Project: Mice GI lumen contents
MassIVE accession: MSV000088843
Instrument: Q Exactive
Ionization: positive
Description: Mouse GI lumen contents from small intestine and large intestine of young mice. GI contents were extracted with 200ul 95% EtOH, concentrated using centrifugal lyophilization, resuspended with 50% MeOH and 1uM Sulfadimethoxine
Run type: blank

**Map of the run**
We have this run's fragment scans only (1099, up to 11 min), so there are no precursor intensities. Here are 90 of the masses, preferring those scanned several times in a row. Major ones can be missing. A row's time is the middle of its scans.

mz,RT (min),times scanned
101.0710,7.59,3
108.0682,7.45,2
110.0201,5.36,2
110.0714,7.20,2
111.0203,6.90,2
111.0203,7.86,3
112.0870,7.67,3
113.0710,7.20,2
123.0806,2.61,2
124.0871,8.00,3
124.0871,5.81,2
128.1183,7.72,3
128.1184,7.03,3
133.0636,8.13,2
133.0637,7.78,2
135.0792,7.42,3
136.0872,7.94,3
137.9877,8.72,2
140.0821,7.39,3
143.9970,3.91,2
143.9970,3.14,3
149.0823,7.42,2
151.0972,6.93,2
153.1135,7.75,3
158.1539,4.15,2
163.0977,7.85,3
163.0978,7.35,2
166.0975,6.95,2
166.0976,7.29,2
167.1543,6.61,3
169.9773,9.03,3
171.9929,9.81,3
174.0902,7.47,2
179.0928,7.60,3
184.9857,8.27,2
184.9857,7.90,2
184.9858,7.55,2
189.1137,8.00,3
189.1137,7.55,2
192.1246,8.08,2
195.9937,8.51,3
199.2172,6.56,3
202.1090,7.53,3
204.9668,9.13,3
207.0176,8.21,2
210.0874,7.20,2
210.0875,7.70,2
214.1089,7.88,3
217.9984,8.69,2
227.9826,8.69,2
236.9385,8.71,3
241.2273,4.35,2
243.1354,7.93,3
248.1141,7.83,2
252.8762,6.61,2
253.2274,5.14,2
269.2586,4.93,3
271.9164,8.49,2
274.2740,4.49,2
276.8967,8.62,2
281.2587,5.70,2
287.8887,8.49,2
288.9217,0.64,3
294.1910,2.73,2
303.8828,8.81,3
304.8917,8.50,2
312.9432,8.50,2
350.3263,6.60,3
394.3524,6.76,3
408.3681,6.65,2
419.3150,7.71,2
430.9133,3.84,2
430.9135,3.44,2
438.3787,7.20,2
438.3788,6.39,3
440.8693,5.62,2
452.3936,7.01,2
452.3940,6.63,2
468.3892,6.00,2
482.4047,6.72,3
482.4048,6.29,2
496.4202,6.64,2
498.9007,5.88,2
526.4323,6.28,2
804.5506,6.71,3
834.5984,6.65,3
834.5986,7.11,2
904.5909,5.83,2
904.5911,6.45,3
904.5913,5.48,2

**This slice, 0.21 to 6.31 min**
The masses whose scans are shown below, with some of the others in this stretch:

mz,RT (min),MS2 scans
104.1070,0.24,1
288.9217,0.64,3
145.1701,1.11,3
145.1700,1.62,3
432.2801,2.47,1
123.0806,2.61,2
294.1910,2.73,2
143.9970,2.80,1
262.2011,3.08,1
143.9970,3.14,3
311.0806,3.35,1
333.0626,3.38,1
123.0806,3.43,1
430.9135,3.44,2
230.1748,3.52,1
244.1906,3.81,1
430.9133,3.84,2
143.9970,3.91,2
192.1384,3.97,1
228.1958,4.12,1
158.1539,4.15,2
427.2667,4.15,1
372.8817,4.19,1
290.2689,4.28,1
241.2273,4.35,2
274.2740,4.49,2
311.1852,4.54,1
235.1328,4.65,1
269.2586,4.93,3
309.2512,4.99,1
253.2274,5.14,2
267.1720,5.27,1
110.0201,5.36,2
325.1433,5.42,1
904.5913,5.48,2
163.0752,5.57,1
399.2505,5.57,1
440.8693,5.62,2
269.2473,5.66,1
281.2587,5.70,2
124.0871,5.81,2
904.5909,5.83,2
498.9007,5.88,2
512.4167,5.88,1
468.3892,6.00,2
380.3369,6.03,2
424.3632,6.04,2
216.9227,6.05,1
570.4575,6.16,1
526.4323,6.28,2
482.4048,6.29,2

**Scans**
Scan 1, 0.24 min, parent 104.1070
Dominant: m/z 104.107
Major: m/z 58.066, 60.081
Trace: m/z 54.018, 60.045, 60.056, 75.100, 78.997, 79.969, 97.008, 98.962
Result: Choline, C[N+](C)(C)CCO; C5H14NO, [M]+. No standard was run.
Possible structures for C5H14NO [M]+ (probability): Choline, C[N+](C)(C)CCO (0.96); something else (0.04)
Annotated peaks: m/z 58.066 C3H8N+ dimethyliminium; m/z 60.045 C2H6NO+ (C3H8 lost); m/z 60.081 C3H10N+ protonated trimethylamine; m/z 104.107 C5H14NO+ (precursor)

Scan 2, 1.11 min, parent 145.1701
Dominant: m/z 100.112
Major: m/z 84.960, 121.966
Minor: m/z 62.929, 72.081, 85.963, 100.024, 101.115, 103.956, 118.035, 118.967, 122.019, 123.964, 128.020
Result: Likely formula C8H20N2 ([M+H]+, ion C8H21N2+). Likely class: Organonitrogen compounds.
Possible structures for C8H20N2 [M+H]+ (probability): N,N'-diethylbutane-1,4-diamine, CCNCCCCNCC (0.27); something else (0.73)
Annotated peaks: m/z 72.081 C4H10N+ (C4H11N lost); m/z 100.112 C6H14N+ (C2H7N lost)

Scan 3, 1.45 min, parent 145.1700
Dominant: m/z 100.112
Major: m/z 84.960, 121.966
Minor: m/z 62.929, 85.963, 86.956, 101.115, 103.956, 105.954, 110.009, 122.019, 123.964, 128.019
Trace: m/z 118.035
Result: Likely formula C8H20N2 ([M+H]+, ion C8H21N2+). Likely class: Organonitrogen compounds.
Possible structures for C8H20N2 [M+H]+ (probability): N,N'-diethylbutane-1,4-diamine, CCNCCCCNCC (0.27); something else (0.73)
Annotated peaks: m/z 100.112 C6H14N+ (C2H7N lost)

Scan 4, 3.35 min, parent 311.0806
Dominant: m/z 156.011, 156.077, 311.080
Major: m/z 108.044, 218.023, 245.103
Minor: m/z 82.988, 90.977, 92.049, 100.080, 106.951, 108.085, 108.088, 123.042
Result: [M+H]+, C12H14N4O4S, COc1cc(NS(=O)(=O)c2ccc(N)cc2)nc(OC)n1, Sulfadimethoxine [level 2]. Class: Benzenoids > Benzene and substituted derivatives.
Annotated peaks: m/z 108.044 C6H6NO+; m/z 156.011 C6H6NO2S+; m/z 156.077 C6H10N3O2+; m/z 218.023 C6H8N3O4S+ (C6H7N lost); m/z 245.103 C12H13N4O2+ (H2O2S lost); m/z 311.080 C12H15N4O4S+ (precursor)

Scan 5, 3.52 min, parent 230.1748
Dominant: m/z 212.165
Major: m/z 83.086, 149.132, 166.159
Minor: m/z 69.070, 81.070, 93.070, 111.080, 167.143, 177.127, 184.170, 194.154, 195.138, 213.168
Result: Likely formula C12H23NO3 ([M+H]+, ion C12H24NO3+).
Possible structures for C12H23NO3 [M+H]+ (probability): 12-amino-12-oxododecanoic acid, NC(=O)CCCCCCCCCCC(=O)O (in silico) (0.21); something else (0.79)
Annotated peaks: m/z 69.070 C5H9+; m/z 81.070 C6H9+; m/z 83.086 C6H11+; m/z 93.070 C7H9+; m/z 111.080 C7H11O+; m/z 149.132 C11H17+; m/z 166.159 C11H20N+ (CH2O2 + H2O lost); m/z 167.143 C11H19O+ (CH5NO2 lost); m/z 177.127 C12H17O+ (2 H2O + NH3 lost); m/z 184.170 C11H22NO+ (CH2O2 lost); m/z 194.154 C12H20NO+ (2 H2O lost); m/z 195.138 C12H19O2+ (H2O + NH3 lost); m/z 212.165 C12H22NO2+ (H2O lost)

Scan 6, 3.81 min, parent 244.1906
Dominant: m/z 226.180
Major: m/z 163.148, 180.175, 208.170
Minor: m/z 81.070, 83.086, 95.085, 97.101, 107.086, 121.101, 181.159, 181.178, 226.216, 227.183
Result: Likely formula C13H25NO3 ([M+H]+, ion C13H26NO3+). Likely class: Fatty Acyls.
Possible structures for C13H25NO3 [M+H]+ (probability): 13-amino-13-oxotridecanoic acid, NC(=O)CCCCCCCCCCCC(=O)O (in silico) (0.21); something else (0.79)
Annotated peaks: m/z 81.070 C6H9+; m/z 83.086 C6H11+; m/z 95.085 C7H11+; m/z 97.101 C7H13+; m/z 107.086 C8H11+; m/z 121.101 C9H13+; m/z 163.148 C12H19+; m/z 180.175 C12H22N+ (CH2O2 + H2O lost); m/z 181.159 C12H21O+ (CH5NO2 lost); m/z 208.170 C13H22NO+ (2 H2O lost); m/z 226.180 C13H24NO2+ (H2O lost)

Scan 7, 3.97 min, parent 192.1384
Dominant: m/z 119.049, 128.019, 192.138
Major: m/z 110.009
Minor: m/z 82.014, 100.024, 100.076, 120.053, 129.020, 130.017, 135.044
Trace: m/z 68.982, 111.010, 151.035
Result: The ion is C12H18NO+. Likely class: Benzene and substituted derivatives.
Annotated peaks: m/z 100.076 C5H10NO+ (C7H8 lost); m/z 119.049 C8H7O+ (C4H11N lost); m/z 192.138 C12H18NO+ (precursor)

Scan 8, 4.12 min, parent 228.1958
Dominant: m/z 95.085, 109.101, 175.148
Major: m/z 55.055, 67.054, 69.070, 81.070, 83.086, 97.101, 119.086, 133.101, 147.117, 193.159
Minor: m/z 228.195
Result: The ion is C13H26NO2+. Likely class: Fatty Acyls.
Annotated peaks: m/z 55.055 C4H7+; m/z 67.054 C5H7+; m/z 69.070 C5H9+; m/z 81.070 C6H9+; m/z 83.086 C6H11+; m/z 95.085 C7H11+; m/z 97.101 C7H13+; m/z 109.101 C8H13+; m/z 119.086 C9H11+; m/z 133.101 C10H13+; m/z 147.117 C11H15+; m/z 175.148 C13H19+ (2 H2O + NH3 lost); m/z 193.159 C13H21O+ (H2O + NH3 lost); m/z 228.195 C13H26NO2+ (precursor)

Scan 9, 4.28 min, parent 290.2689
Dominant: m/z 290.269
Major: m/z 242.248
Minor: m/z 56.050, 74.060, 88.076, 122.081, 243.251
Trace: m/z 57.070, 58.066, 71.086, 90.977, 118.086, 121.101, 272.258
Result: The ion is C16H36NO3+.
Annotated peaks: m/z 56.050 C3H6N+; m/z 57.070 C4H9+; m/z 58.066 C3H8N+; m/z 71.086 C5H11+; m/z 74.060 C3H8NO+; m/z 88.076 C4H10NO+; m/z 118.086 C5H12NO2+; m/z 122.081 C4H12NO3+; m/z 242.248 C15H32NO+ (CH4O2 lost); m/z 272.258 C16H34NO2+ (H2O lost); m/z 290.269 C16H36NO3+ (precursor)

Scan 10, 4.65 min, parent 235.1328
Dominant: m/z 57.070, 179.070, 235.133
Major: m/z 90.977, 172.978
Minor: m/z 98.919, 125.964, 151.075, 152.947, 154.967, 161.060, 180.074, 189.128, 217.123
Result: Likely formula C14H18O3 ([M+H]+, ion C14H19O3+).
Possible structures for C14H18O3 [M+H]+ (probability): 7-tert-butyl-5,8-dihydroxy-3,4-dihydro-2H-naphthalen-1-one, CC(C)(C)c1cc(O)c2c(c1O)C(=O)CCC2 (0.09); 1-(3-acetyl-5-tert-butyl-2-hydroxyphenyl)ethanone, CC(=O)c1cc(C(C)(C)C)cc(C(C)=O)c1O (0.04); CC(C)(C)c1cc(C(=O)O)c(O)c2c1CCC2 (0.04); something else (0.83)
Annotated peaks: m/z 57.070 C4H9+; m/z 151.075 C9H11O2+ (C5H8O lost); m/z 161.060 C10H9O2+ (C4H10O lost); m/z 179.070 C10H11O3+ (C4H8 lost); m/z 189.128 C13H17O+ (CH2O2 lost); m/z 217.123 C14H17O2+ (H2O lost); m/z 235.133 C14H19O3+ (precursor)

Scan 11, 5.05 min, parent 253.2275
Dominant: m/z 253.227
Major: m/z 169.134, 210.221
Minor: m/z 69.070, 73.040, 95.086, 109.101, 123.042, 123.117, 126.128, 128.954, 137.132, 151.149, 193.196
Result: The ion is C15H29N2O+.
Annotated peaks: m/z 69.070 C5H9+; m/z 73.040 C2H5N2O+; m/z 95.086 C7H11+; m/z 109.101 C8H13+; m/z 123.117 C9H15+; m/z 126.128 C8H16N+; m/z 137.132 C10H17+; m/z 151.149 C11H19+; m/z 169.134 C9H17N2O+ (C6H12 lost); m/z 193.196 C14H25+ (CH4N2O lost); m/z 210.221 C14H28N+ (HNCO lost); m/z 253.227 C15H29N2O+ (precursor)

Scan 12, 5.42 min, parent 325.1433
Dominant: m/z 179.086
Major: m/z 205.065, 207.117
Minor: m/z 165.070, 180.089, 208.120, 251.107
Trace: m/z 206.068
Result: Likely formula C20H20O4 ([M+H]+, ion C20H21O4+).
Annotated peaks: m/z 165.070 C13H9+; m/z 179.086 C14H11+; m/z 205.065 C15H9O+; m/z 207.117 C16H15+; m/z 251.107 C17H15O2+ (C3H6O2 lost)

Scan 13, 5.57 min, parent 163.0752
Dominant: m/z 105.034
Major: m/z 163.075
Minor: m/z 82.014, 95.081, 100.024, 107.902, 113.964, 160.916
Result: The ion is C10H11O2+. May be an in-source fragment.
Annotated peaks: m/z 105.034 C7H5O+ (C3H6O lost); m/z 163.075 C10H11O2+ (precursor)

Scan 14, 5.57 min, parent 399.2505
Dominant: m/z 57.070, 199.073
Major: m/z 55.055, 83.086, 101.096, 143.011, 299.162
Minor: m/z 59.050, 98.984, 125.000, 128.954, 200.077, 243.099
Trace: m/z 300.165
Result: Tri(butoxyethyl)phosphate, CCCCOCCOP(=O)(OCCOCCCC)OCCOCCCC; C18H39O7P, [M+H]+. No standard was run. Likely class: Organic phosphoric acids and derivatives.
Possible structures for C18H39O7P [M+H]+ (probability): Tri(butoxyethyl)phosphate, CCCCOCCOP(=O)(OCCOCCCC)OCCOCCCC (0.97); something else (0.03)
Annotated peaks: m/z 55.055 C4H7+; m/z 57.070 C4H9+; m/z 59.050 C3H7O+; m/z 83.086 C6H11+; m/z 98.984 H4O4P+; m/z 101.096 C6H13O+; m/z 125.000 C2H6O4P+; m/z 143.011 C2H8O5P+; m/z 199.073 C6H16O5P+; m/z 243.099 C8H20O6P+; m/z 299.162 C12H28O6P+

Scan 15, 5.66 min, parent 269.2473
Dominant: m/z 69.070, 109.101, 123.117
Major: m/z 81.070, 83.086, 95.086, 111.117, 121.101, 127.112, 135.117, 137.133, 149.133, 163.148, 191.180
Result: Likely formula C17H32O2 ([M+H]+, ion C17H33O2+).
Possible structures for C17H32O2 [M+H]+ (probability): CC(O)CC1C(C)(O)CCC2C(C)(C)CCCC21C (0.16); something else (0.84)
Annotated peaks: m/z 69.070 C5H9+; m/z 81.070 C6H9+; m/z 83.086 C6H11+; m/z 95.086 C7H11+; m/z 109.101 C8H13+; m/z 111.117 C8H15+; m/z 121.101 C9H13+; m/z 123.117 C9H15+; m/z 127.112 C8H15O+; m/z 135.117 C10H15+; m/z 137.133 C10H17+; m/z 191.180 C14H23+

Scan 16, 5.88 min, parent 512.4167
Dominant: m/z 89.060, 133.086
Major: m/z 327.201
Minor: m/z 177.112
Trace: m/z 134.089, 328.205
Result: Likely formula C26H54O8 ([M+NH4]+, ion C26H58NO8+). Likely class: Organooxygen compounds.
Annotated peaks: m/z 89.060 C4H9O2+; m/z 133.086 C6H13O3+; m/z 177.112 C8H17O4+; m/z 327.201 C14H31O8+

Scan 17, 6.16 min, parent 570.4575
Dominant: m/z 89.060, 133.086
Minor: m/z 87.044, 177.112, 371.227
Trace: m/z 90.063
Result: Likely formula C29H60O9 ([M+NH4]+, ion C29H64NO9+). Likely class: Organooxygen compounds.
Possible structures for C29H60O9 [M+NH4]+ (probability): CCCCCCCCCCCC(C)OCCOCCOCCOCCOCCOCCOCCOCCO (0.26); CCCCCCCCCCCCCOCCOCCOCCOCCOCCOCCOCCOCCO (0.14); CCCCCCCCCCC(CC)OCCOCCOCCOCCOCCOCCOCCOCCO (in silico) (0.04); CCCCCCC(CCCCCC)OCCOCCOCCOCCOCCOCCOCCOCCO (in silico) (0.03); something else (0.53)
Annotated peaks: m/z 87.044 C4H7O2+; m/z 89.060 C4H9O2+; m/z 133.086 C6H13O3+; m/z 177.112 C8H17O4+; m/z 371.227 C16H35O9+

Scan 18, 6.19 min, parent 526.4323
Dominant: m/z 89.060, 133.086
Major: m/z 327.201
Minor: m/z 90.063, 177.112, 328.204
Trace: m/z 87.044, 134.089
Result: Likely formula C27H56O8 ([M+NH4]+, ion C27H60NO8+). Likely class: Organooxygen compounds.
Possible structures for C27H56O8 [M+NH4]+ (probability): CCCCCCCCCCCCCOCCOCCOCCOCCOCCOCCOCCO (0.19); CCCCCCCCCCCC(C)OCCOCCOCCOCCOCCOCCOCCO (in silico) (0.10); something else (0.71)
Annotated peaks: m/z 327.201 C14H31O8+

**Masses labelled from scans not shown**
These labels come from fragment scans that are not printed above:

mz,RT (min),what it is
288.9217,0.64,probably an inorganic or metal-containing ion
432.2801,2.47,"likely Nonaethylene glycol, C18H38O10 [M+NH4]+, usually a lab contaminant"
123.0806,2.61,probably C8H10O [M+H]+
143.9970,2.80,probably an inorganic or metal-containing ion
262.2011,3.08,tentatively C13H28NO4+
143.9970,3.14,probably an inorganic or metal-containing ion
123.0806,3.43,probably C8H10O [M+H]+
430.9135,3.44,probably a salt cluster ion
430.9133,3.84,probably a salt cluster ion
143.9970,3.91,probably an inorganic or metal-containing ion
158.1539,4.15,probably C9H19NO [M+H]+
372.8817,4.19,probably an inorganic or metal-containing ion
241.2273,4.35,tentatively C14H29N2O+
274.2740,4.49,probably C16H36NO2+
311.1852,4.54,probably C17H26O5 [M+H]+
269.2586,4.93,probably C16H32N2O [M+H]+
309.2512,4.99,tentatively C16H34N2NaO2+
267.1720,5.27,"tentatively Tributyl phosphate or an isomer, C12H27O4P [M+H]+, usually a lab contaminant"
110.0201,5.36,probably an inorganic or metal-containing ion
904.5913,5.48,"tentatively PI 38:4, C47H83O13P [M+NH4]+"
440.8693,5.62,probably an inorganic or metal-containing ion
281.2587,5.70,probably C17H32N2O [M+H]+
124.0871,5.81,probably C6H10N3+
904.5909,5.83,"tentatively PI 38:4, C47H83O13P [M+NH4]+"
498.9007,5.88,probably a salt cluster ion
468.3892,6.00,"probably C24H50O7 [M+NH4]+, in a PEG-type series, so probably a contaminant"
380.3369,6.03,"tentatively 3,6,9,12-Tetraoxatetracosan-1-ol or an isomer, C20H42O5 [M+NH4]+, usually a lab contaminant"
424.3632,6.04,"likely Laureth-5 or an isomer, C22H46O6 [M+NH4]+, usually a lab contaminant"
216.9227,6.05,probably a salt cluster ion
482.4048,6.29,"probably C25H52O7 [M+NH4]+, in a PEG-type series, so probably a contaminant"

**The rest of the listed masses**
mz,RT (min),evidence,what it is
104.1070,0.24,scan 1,"Choline, C5H14NO [M]+"
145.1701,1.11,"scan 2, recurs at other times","probably C8H20N2 [M+H]+ (perhaps background, or a peak's tail)"
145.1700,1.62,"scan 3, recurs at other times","probably C8H20N2 [M+H]+ (perhaps background, or a peak's tail)"
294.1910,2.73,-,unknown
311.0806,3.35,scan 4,"putatively Sulfadimethoxine, C12H14N4O4S [M+H]+, often an added standard"
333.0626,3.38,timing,"probably [M+Na]+ of the molecule that gives 311.0806 (putatively Sulfadimethoxine), often an added standard"
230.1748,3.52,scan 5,probably C12H23NO3 [M+H]+
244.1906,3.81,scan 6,probably C13H25NO3 [M+H]+
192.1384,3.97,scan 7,C12H18NO+
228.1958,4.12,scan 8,C13H26NO2+
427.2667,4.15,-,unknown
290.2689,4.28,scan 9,C16H36NO3+
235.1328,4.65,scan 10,probably C14H18O3 [M+H]+
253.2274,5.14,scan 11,C15H29N2O+
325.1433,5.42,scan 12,probably C20H20O4 [M+H]+
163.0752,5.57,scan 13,C10H11O2+
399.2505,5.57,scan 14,"Tri(butoxyethyl)phosphate, C18H39O7P [M+H]+, usually a lab contaminant"
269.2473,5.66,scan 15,probably C17H32O2 [M+H]+
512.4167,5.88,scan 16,"probably C26H54O8 [M+NH4]+, in a PEG-type series, so probably a contaminant"
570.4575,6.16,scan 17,"probably C29H60O9 [M+NH4]+, in a PEG-type series, so probably a contaminant"
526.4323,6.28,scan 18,"probably C27H56O8 [M+NH4]+, in a PEG-type series, so probably a contaminant"

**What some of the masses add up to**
- At 3.35 min, 2 masses probably come from one molecule, putatively Sulfadimethoxine (C12H14N4O4S), often an added standard: 311.0806 [M+H]+ and 333.0626 [M+Na]+.